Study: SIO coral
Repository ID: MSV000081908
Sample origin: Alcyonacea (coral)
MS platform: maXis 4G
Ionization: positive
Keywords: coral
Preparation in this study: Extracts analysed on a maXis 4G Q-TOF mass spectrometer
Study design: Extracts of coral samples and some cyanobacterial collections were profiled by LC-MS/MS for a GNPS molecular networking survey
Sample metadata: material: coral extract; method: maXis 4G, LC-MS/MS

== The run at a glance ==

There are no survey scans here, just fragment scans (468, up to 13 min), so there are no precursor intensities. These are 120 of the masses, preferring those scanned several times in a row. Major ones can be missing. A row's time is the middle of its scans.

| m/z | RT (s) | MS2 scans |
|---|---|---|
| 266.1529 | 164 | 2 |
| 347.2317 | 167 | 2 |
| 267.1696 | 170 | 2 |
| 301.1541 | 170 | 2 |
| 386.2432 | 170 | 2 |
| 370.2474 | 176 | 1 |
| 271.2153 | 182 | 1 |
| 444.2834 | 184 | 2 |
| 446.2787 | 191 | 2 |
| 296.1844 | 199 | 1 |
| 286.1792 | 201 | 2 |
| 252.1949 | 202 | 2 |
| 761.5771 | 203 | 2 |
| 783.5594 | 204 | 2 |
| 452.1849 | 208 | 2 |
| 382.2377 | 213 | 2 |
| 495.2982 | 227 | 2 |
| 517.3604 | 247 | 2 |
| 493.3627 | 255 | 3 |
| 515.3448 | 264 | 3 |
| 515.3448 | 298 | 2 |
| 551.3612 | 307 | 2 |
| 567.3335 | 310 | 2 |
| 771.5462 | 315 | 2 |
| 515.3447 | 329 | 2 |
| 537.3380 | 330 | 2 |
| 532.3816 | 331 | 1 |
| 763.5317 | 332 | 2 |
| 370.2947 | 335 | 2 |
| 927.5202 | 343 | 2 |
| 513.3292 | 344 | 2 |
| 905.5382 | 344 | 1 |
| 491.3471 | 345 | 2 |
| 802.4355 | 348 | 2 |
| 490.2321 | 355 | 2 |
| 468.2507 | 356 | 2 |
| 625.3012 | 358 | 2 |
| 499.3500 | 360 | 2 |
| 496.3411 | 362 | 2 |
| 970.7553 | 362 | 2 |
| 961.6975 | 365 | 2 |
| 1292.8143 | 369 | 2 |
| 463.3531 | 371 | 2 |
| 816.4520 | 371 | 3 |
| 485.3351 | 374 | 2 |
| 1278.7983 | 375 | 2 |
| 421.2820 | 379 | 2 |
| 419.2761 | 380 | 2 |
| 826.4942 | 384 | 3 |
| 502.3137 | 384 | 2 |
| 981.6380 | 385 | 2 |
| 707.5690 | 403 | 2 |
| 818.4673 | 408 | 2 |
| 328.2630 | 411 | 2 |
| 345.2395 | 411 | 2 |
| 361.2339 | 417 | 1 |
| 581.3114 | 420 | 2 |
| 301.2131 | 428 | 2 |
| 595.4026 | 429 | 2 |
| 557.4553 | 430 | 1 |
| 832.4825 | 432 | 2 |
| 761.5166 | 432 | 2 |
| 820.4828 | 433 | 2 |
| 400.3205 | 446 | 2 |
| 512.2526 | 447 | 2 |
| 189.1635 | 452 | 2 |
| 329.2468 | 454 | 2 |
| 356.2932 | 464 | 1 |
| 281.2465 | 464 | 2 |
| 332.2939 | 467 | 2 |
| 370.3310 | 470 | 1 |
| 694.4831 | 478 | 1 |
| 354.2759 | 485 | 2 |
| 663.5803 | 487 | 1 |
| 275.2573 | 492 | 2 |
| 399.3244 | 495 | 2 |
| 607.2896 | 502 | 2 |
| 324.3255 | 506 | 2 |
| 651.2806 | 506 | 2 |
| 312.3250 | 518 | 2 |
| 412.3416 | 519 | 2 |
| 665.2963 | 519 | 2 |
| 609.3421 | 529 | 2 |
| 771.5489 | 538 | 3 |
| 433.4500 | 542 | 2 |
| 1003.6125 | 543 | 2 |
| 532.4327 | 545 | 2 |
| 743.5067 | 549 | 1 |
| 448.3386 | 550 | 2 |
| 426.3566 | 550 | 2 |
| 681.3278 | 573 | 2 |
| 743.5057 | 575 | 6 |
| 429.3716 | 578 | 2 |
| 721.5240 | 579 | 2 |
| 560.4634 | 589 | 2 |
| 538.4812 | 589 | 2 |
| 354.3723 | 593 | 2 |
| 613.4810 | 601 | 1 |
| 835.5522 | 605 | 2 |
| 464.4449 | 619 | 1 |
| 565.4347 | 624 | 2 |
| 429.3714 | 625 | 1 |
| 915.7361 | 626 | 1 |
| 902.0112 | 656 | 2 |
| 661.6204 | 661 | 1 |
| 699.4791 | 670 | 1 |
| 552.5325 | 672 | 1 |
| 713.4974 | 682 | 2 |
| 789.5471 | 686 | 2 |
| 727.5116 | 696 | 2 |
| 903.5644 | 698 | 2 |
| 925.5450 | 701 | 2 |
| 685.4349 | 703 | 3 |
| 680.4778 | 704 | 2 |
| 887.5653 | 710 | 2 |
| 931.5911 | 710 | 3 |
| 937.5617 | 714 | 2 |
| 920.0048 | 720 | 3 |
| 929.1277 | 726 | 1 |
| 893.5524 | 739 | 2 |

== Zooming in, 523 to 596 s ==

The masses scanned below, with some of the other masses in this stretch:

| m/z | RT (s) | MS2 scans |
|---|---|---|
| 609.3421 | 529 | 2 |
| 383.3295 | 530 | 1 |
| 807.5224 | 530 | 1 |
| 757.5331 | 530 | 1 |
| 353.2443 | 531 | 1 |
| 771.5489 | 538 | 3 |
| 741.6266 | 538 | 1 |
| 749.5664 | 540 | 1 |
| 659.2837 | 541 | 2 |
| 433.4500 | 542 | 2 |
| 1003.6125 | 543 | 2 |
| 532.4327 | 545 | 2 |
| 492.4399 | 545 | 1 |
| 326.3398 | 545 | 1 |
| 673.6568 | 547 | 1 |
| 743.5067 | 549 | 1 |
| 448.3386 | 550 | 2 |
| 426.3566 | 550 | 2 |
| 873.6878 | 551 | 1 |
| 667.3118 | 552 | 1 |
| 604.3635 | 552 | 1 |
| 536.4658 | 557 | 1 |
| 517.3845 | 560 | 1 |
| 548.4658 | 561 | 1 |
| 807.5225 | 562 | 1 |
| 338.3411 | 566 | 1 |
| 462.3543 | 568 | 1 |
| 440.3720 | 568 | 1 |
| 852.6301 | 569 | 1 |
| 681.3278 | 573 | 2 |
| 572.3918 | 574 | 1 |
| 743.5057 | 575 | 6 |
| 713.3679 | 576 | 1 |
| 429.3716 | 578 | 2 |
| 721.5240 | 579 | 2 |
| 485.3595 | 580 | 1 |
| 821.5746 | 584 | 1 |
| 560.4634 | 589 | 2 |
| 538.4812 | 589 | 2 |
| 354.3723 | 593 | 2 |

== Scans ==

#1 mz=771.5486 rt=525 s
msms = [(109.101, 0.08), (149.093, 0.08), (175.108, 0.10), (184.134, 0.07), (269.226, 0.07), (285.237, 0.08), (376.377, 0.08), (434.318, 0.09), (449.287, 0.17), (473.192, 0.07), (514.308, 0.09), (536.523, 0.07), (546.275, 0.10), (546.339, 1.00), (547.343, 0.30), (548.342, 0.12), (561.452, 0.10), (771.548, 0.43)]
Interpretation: Small ions: 109.101 C8H13+.

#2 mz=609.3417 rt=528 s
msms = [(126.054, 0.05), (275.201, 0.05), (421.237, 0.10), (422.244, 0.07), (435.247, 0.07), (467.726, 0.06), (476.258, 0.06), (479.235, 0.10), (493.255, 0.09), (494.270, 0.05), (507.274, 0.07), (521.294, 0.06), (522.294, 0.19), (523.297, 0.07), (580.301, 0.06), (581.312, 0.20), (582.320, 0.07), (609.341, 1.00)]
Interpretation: Best ion formula, uncertain: C37H45N4O4+.
Possible structures for C37H44N4O4 [M+H]+ (probability):
CCOC(=O)CCC1=C(C)c2cc3[nH]c(cc4[nH]c(cc5nc(cc1n2)C(CCC(=O)OCC)=C5C)c(C)c4CC)c(C)c3C (in silico): 0.07
CCOC(=O)CCC1=C(C)C2=NC1=CC1=NC(=CC3=NC(=CC4=NC(=C2)C(CC)=C4C)C=C3C)C(C)(C)C1CCC(=O)OCC (in silico): 0.04
CCOC(=O)CCC1=C(CCC(=O)OCC)c2cc3[nH]c(cc4cc(C)c(cc5nc(cc1n2)C(CC)=C5C)[nH]4)c(C)c3CC: 0.04
not listed: 0.85

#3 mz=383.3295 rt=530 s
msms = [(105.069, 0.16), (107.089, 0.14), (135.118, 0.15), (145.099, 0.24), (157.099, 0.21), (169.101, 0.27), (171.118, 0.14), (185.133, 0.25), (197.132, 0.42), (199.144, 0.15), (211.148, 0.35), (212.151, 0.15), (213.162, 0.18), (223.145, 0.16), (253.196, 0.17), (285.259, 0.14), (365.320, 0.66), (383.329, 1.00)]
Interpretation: Neutral losses: H2O to 365.320. Composition C27H43O+; not identified further.

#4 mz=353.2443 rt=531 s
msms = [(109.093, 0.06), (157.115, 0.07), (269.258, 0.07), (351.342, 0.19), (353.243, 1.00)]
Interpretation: Composition C22H34NaO2+; not identified further. Another ion of the same compound would help confirm this.

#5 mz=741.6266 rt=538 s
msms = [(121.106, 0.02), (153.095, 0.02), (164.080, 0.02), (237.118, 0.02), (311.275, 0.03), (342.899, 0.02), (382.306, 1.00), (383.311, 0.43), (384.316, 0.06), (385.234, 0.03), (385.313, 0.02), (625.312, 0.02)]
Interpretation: [2M+Na]+ of C24H41NO; a weak lead is C16 0 N-Acyl 2-phenylethylamine, CCCCCCCCCCCCCCCC(=O)NCCc1ccccc1 or something close to it. Another ion of the same compound would help confirm this.

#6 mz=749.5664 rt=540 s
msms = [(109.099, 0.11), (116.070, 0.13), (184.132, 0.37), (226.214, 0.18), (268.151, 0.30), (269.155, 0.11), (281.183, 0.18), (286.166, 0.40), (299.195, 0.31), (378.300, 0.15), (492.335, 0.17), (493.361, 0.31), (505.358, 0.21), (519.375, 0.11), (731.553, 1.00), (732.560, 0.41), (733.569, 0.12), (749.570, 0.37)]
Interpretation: Neutral losses: H2O to 731.553. Small ions: 116.070 C5H10NO2+.

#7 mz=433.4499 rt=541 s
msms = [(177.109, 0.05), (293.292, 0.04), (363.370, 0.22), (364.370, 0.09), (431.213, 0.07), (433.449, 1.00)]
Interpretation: Best ion formula, uncertain: C29H57N2+.

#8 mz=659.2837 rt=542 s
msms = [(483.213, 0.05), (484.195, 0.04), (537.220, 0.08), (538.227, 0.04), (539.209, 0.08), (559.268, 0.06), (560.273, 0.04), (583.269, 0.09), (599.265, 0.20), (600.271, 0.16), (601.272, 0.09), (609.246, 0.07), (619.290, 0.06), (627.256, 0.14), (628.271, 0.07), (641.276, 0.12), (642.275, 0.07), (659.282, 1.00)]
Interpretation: Neutral losses: CH4O to 627.256. Best ion formula, uncertain: C37H40N4NaO6+. Another ion of the same compound would help confirm this.

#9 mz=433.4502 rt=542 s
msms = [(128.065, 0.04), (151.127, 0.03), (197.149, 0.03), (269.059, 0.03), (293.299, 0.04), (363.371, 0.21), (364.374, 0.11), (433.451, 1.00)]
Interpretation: Best ion formula, uncertain: C29H57N2+.

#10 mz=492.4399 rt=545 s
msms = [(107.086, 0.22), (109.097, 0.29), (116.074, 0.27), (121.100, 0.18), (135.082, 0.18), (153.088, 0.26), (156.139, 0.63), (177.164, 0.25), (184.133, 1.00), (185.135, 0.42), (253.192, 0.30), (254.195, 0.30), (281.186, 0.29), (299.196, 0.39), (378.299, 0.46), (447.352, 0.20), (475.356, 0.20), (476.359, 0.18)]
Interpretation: Best ion formula, uncertain: C31H58NO3+. Some main peaks are unassigned, so the spectrum may be mixed.

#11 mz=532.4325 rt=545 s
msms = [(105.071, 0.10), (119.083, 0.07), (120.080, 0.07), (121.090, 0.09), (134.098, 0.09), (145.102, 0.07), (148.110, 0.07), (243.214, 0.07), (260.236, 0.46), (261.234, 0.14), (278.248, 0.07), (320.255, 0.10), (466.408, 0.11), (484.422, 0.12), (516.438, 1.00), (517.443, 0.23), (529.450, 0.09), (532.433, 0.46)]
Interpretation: Small ions: 120.080 C8H10N+.

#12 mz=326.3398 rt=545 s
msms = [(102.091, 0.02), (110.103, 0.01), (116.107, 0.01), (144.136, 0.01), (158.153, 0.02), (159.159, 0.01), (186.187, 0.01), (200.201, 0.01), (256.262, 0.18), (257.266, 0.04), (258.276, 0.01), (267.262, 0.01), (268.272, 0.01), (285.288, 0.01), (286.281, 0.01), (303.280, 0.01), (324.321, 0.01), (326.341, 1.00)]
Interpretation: Likely amylamine-C16:0, CCCCCCCCCCCCCCCC(=O)NCCCCC or a close isomer (C21H43NO, [M+H]+). A better scan would help confirm this.
Possible structures for C21H43NO [M+H]+ (probability):
amylamine-C16:0, CCCCCCCCCCCCCCCC(=O)NCCCCC: 0.25
N-dodecylnonanamide, CCCCCCCCCCCCNC(=O)CCCCCCCC: 0.05
N-(3-methylbutyl)hexadecanamide, CCCCCCCCCCCCCCCC(=O)NCCC(C)C: 0.03
not listed: 0.67

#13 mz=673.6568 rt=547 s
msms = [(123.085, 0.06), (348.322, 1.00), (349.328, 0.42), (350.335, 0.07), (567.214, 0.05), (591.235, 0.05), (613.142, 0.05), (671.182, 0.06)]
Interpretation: Appears at about the same time as scan 12, and the two masses fit one molecule, C21H43NO, as [M+H]+ there and [2M+Na]+ here. [2M+Na]+ of C21H43NO; a weak lead is amylamine-C16:0, CCCCCCCCCCCCCCCC(=O)NCCCCC or something close to it. Another ion of the same compound would help confirm this.

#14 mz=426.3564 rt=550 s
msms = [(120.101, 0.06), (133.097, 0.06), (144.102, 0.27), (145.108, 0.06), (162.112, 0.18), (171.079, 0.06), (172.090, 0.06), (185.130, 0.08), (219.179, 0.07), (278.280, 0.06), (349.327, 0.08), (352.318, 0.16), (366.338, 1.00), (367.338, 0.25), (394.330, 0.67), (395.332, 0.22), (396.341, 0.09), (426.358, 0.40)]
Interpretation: Neutral losses: CH4O to 394.330. Small ions: 162.112 C7H16NO3+, 144.102 C7H14NO2+, 133.097 C5H13N2O2+.

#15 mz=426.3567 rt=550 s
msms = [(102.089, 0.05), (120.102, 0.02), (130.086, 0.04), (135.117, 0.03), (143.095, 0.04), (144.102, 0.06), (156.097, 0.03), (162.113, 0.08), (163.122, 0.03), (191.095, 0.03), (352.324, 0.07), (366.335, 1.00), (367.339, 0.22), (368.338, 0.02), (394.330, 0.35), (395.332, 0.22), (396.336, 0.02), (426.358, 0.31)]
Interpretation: Neutral losses: CH4O to 394.330, C2H4O2 to 366.335. Small ions: 162.113 C7H16NO3+. Formula candidates: C25H48NO4+ 0.62. Top candidate: [M+H]+ of C25H47NO4.

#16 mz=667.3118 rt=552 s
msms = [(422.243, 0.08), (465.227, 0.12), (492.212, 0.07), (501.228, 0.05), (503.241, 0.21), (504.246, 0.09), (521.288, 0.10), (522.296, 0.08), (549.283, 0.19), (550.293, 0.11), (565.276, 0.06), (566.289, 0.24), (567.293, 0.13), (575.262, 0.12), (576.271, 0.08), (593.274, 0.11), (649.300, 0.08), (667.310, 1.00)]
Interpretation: Likely formula C38H42N4O7 ([M+H]+, ion C38H43N4O7+). Likely class: Tetrapyrroles and derivatives.
Possible structures for C38H42N4O7 [M+H]+ (probability):
C=Cc1c(C)c2cc3nc(c4c5nc(cc6[nH]c(cc1[nH]2)c(C)c6CC)C(C)=C5C(=O)OC4(O)C(=O)OCC)C(CCC(=O)OCC)C3C: 0.44
COC(=O)CCC1=C(C)C2=NC1=CC1=NC(=Cc3[nH]c(c(=C(C)O)c3C)=CC3=NC(=C2)C(CCC(=O)OC)=C3C)C(C)=C1CCC(=O)OC: 0.06
CCOC(=O)CC(O)=c1c(C)c2[nH]c1=CC1=NC(=CC3=NC(=CC4=NC(=C2)C(C)=C4CCC(=O)OC)C(CCC(=O)OC)=C3C)C(C)=C1C: 0.04
not listed: 0.46

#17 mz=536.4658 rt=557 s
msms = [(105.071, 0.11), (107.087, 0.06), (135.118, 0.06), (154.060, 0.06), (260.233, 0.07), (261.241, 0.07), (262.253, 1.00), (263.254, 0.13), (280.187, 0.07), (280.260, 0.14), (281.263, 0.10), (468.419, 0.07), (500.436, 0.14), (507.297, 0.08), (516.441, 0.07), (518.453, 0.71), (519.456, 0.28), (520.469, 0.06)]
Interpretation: Neutral losses: H2O to 518.453. Probably Cer 33:3;O3, C33H61NO4, as [M+H]+.

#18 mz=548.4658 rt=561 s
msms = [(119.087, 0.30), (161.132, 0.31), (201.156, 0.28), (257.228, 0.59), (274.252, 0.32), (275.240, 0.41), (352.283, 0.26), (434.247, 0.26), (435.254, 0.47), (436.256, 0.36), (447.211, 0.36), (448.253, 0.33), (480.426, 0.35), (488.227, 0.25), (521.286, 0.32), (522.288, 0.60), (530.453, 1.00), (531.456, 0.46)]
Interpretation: Neutral losses: H2O to 530.453. Best ion formula, uncertain: C34H62NO4+. Some main peaks are unassigned, so the spectrum may be mixed.

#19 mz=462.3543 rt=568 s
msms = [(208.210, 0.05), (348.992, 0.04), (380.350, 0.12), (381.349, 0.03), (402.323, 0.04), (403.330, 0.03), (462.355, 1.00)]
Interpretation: Best ion formula, uncertain: C26H49NNaO4+. Another ion of the same compound would help confirm this.

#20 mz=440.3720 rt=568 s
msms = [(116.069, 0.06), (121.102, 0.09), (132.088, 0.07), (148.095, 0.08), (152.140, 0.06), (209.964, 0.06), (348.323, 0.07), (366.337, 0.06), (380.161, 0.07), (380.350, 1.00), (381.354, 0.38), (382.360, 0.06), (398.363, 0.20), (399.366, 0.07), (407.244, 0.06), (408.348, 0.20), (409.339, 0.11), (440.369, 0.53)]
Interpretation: Neutral losses: C2H4O2 to 380.350.

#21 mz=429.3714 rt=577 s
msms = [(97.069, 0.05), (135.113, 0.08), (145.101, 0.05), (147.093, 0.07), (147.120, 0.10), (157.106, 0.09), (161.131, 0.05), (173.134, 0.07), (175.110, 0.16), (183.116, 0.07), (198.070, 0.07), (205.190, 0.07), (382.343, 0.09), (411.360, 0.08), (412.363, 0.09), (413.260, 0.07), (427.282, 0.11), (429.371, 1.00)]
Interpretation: Neutral losses: H2O to 411.360. Composition C29H49O2+; not identified further.

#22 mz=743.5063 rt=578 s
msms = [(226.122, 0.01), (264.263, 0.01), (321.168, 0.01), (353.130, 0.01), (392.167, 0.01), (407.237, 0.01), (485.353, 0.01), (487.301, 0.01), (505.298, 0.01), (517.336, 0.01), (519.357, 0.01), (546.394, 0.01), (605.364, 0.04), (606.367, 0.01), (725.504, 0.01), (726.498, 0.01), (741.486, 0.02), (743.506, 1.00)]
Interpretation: Best ion formula, uncertain: C42H72NaO9+. Another ion of the same compound would help confirm this.

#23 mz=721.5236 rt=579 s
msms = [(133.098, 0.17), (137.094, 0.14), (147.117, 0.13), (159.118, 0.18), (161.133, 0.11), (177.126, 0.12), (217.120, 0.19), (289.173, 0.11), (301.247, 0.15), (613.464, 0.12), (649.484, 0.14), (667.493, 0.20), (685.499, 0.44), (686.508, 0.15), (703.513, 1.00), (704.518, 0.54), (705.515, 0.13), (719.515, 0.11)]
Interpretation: Neutral losses: H2O to 703.513, 2 H2O to 685.499, 3 H2O to 667.493. Best ion formula, uncertain: C42H73O9+.
Possible structures for C42H72O9 [M+H]+ (probability):
Ushikulides B, CCC(O)CC1OC2(CCC1C)CC1OC(=O)C=CC(C)C(O)C(C)C(O)CC(O)C(C)CCCCCC=CC(CC(C)C)C(=O)CC(O2)C1C: 0.20
Pseudosporamicin C, CCCC1OC2(CCC1C)CC1OC(=O)C=CC(CC)C(O)C(C)C(O)CC(O)CC(O)C(C)C(O)CCC=CC=CC(CC)CCC(O2)C1C: 0.03
not listed: 0.77

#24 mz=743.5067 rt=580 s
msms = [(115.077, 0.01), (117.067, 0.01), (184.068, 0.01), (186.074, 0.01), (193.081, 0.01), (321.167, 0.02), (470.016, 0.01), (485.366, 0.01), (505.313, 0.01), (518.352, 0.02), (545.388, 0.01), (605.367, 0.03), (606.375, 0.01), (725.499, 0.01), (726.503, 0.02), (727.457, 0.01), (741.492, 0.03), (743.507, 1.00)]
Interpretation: Best ion formula, uncertain: C42H72NaO9+. Another ion of the same compound would help confirm this.

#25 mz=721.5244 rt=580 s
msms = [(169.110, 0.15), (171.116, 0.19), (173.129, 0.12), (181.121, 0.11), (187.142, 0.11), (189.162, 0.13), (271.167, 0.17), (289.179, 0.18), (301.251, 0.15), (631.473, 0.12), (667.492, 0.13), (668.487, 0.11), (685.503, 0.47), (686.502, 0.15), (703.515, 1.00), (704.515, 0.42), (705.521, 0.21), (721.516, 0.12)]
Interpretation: Neutral losses: H2O to 703.515, 2 H2O to 685.503, 3 H2O to 667.492. Best ion formula, uncertain: C42H73O9+.
Possible structures for C42H72O9 [M+H]+ (probability):
Ushikulides B, CCC(O)CC1OC2(CCC1C)CC1OC(=O)C=CC(C)C(O)C(C)C(O)CC(O)C(C)CCCCCC=CC(CC(C)C)C(=O)CC(O2)C1C: 0.15
Pseudosporamicin C, CCCC1OC2(CCC1C)CC1OC(=O)C=CC(CC)C(O)C(C)C(O)CC(O)CC(O)C(C)C(O)CCC=CC=CC(CC)CCC(O2)C1C: 0.03
not listed: 0.82

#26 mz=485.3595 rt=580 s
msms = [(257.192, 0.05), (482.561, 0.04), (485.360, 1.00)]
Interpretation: Best ion formula, uncertain: C26H54KO5+. Another ion of the same compound would help confirm this.

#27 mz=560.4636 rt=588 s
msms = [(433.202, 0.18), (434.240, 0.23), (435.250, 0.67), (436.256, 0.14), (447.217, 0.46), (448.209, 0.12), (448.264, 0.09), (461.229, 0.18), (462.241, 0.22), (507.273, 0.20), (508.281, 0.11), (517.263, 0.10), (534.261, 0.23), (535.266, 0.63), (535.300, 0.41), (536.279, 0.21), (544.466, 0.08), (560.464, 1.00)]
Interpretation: Composition C33H63NNaO4+; not identified further. Another ion of the same compound would help confirm this. Some main peaks are unassigned, so the spectrum may be mixed.

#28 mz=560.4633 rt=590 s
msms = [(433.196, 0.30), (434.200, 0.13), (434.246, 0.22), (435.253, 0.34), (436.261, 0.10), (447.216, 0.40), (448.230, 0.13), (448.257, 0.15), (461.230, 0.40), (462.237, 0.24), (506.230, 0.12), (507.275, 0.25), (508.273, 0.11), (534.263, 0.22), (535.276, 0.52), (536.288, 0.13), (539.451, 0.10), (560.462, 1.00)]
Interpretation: Composition C33H63NNaO4+; not identified further. Another ion of the same compound would help confirm this. Some main peaks are unassigned, so the spectrum may be mixed.

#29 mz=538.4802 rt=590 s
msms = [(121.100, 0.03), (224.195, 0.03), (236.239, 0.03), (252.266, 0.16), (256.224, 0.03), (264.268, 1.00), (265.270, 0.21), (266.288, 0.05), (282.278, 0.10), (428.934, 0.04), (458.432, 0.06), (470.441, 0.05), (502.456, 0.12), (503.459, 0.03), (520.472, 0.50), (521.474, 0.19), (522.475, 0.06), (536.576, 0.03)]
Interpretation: Composition C33H64NO4+; not identified further.

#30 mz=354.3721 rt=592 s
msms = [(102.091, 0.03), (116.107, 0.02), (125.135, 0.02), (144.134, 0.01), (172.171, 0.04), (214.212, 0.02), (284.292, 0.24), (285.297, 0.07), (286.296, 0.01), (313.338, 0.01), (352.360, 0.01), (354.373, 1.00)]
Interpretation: Composition C23H48NO+; not identified further. A better scan would help confirm this.

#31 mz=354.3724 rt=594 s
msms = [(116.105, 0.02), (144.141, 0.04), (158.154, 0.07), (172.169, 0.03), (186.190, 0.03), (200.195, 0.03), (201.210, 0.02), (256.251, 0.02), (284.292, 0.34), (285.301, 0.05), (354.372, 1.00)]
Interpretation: Composition C23H48NO+; not identified further. A better scan would help confirm this.

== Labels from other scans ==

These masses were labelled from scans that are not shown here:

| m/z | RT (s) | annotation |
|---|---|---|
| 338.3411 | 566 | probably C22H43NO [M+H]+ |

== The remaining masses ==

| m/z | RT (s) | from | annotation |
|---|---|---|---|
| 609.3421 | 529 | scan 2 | tentatively C37H45N4O4+ |
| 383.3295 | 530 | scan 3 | probably C27H43O+ |
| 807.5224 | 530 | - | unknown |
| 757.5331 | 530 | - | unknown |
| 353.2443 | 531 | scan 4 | probably C22H34NaO2+ |
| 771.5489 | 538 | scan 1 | unknown |
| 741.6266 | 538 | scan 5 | tentatively C16 0 N-Acyl 2-phenylethylamine or an isomer, C24H41NO [2M+Na]+ |
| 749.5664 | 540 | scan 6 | unknown |
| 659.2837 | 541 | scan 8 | tentatively C37H40N4NaO6+ |
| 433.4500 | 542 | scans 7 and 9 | tentatively C29H57N2+ |
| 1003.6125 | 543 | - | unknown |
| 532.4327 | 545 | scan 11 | unknown |
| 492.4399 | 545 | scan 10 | tentatively C31H58NO3+ (the spectrum may be mixed) |
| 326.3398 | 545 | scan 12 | likely amylamine-C16:0 or an isomer, C21H43NO [M+H]+, usually a lab contaminant |
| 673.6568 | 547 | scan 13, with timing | probably [2M+Na]+ of the molecule that gives 326.3398 (likely amylamine-C16:0 or an isomer), usually a lab contaminant |
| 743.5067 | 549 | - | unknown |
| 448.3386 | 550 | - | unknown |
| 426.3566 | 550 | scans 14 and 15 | unknown |
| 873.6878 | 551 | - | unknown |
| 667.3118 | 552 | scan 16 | probably C38H42N4O7 [M+H]+ |
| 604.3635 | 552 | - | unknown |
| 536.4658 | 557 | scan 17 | likely Cer 33:3;O3, C33H61NO4 [M+H]+ |
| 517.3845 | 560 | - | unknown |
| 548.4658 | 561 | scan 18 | tentatively C34H62NO4+ (the spectrum may be mixed) |
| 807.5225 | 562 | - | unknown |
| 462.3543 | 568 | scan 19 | tentatively C26H49NNaO4+ |
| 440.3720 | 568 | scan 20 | unknown |
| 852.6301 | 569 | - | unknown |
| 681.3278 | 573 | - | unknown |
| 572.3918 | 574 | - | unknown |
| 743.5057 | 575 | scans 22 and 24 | tentatively C42H72NaO9+ |
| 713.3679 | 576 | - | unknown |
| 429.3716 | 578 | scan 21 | probably C29H49O2+ |
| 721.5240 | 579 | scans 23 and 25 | tentatively C42H73O9+ |
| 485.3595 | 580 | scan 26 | tentatively C26H54KO5+ |
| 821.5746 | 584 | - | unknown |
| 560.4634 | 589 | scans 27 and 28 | probably C33H63NNaO4+ (the spectrum may be mixed) |
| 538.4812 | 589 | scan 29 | C33H64NO4+ |
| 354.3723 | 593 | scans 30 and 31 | probably C23H48NO+ |

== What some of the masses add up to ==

- At 545 s, 2 masses probably come from one molecule, likely amylamine-C16:0 or an isomer (C21H43NO), usually a lab contaminant: 326.3398 [M+H]+ and 673.6568 [2M+Na]+.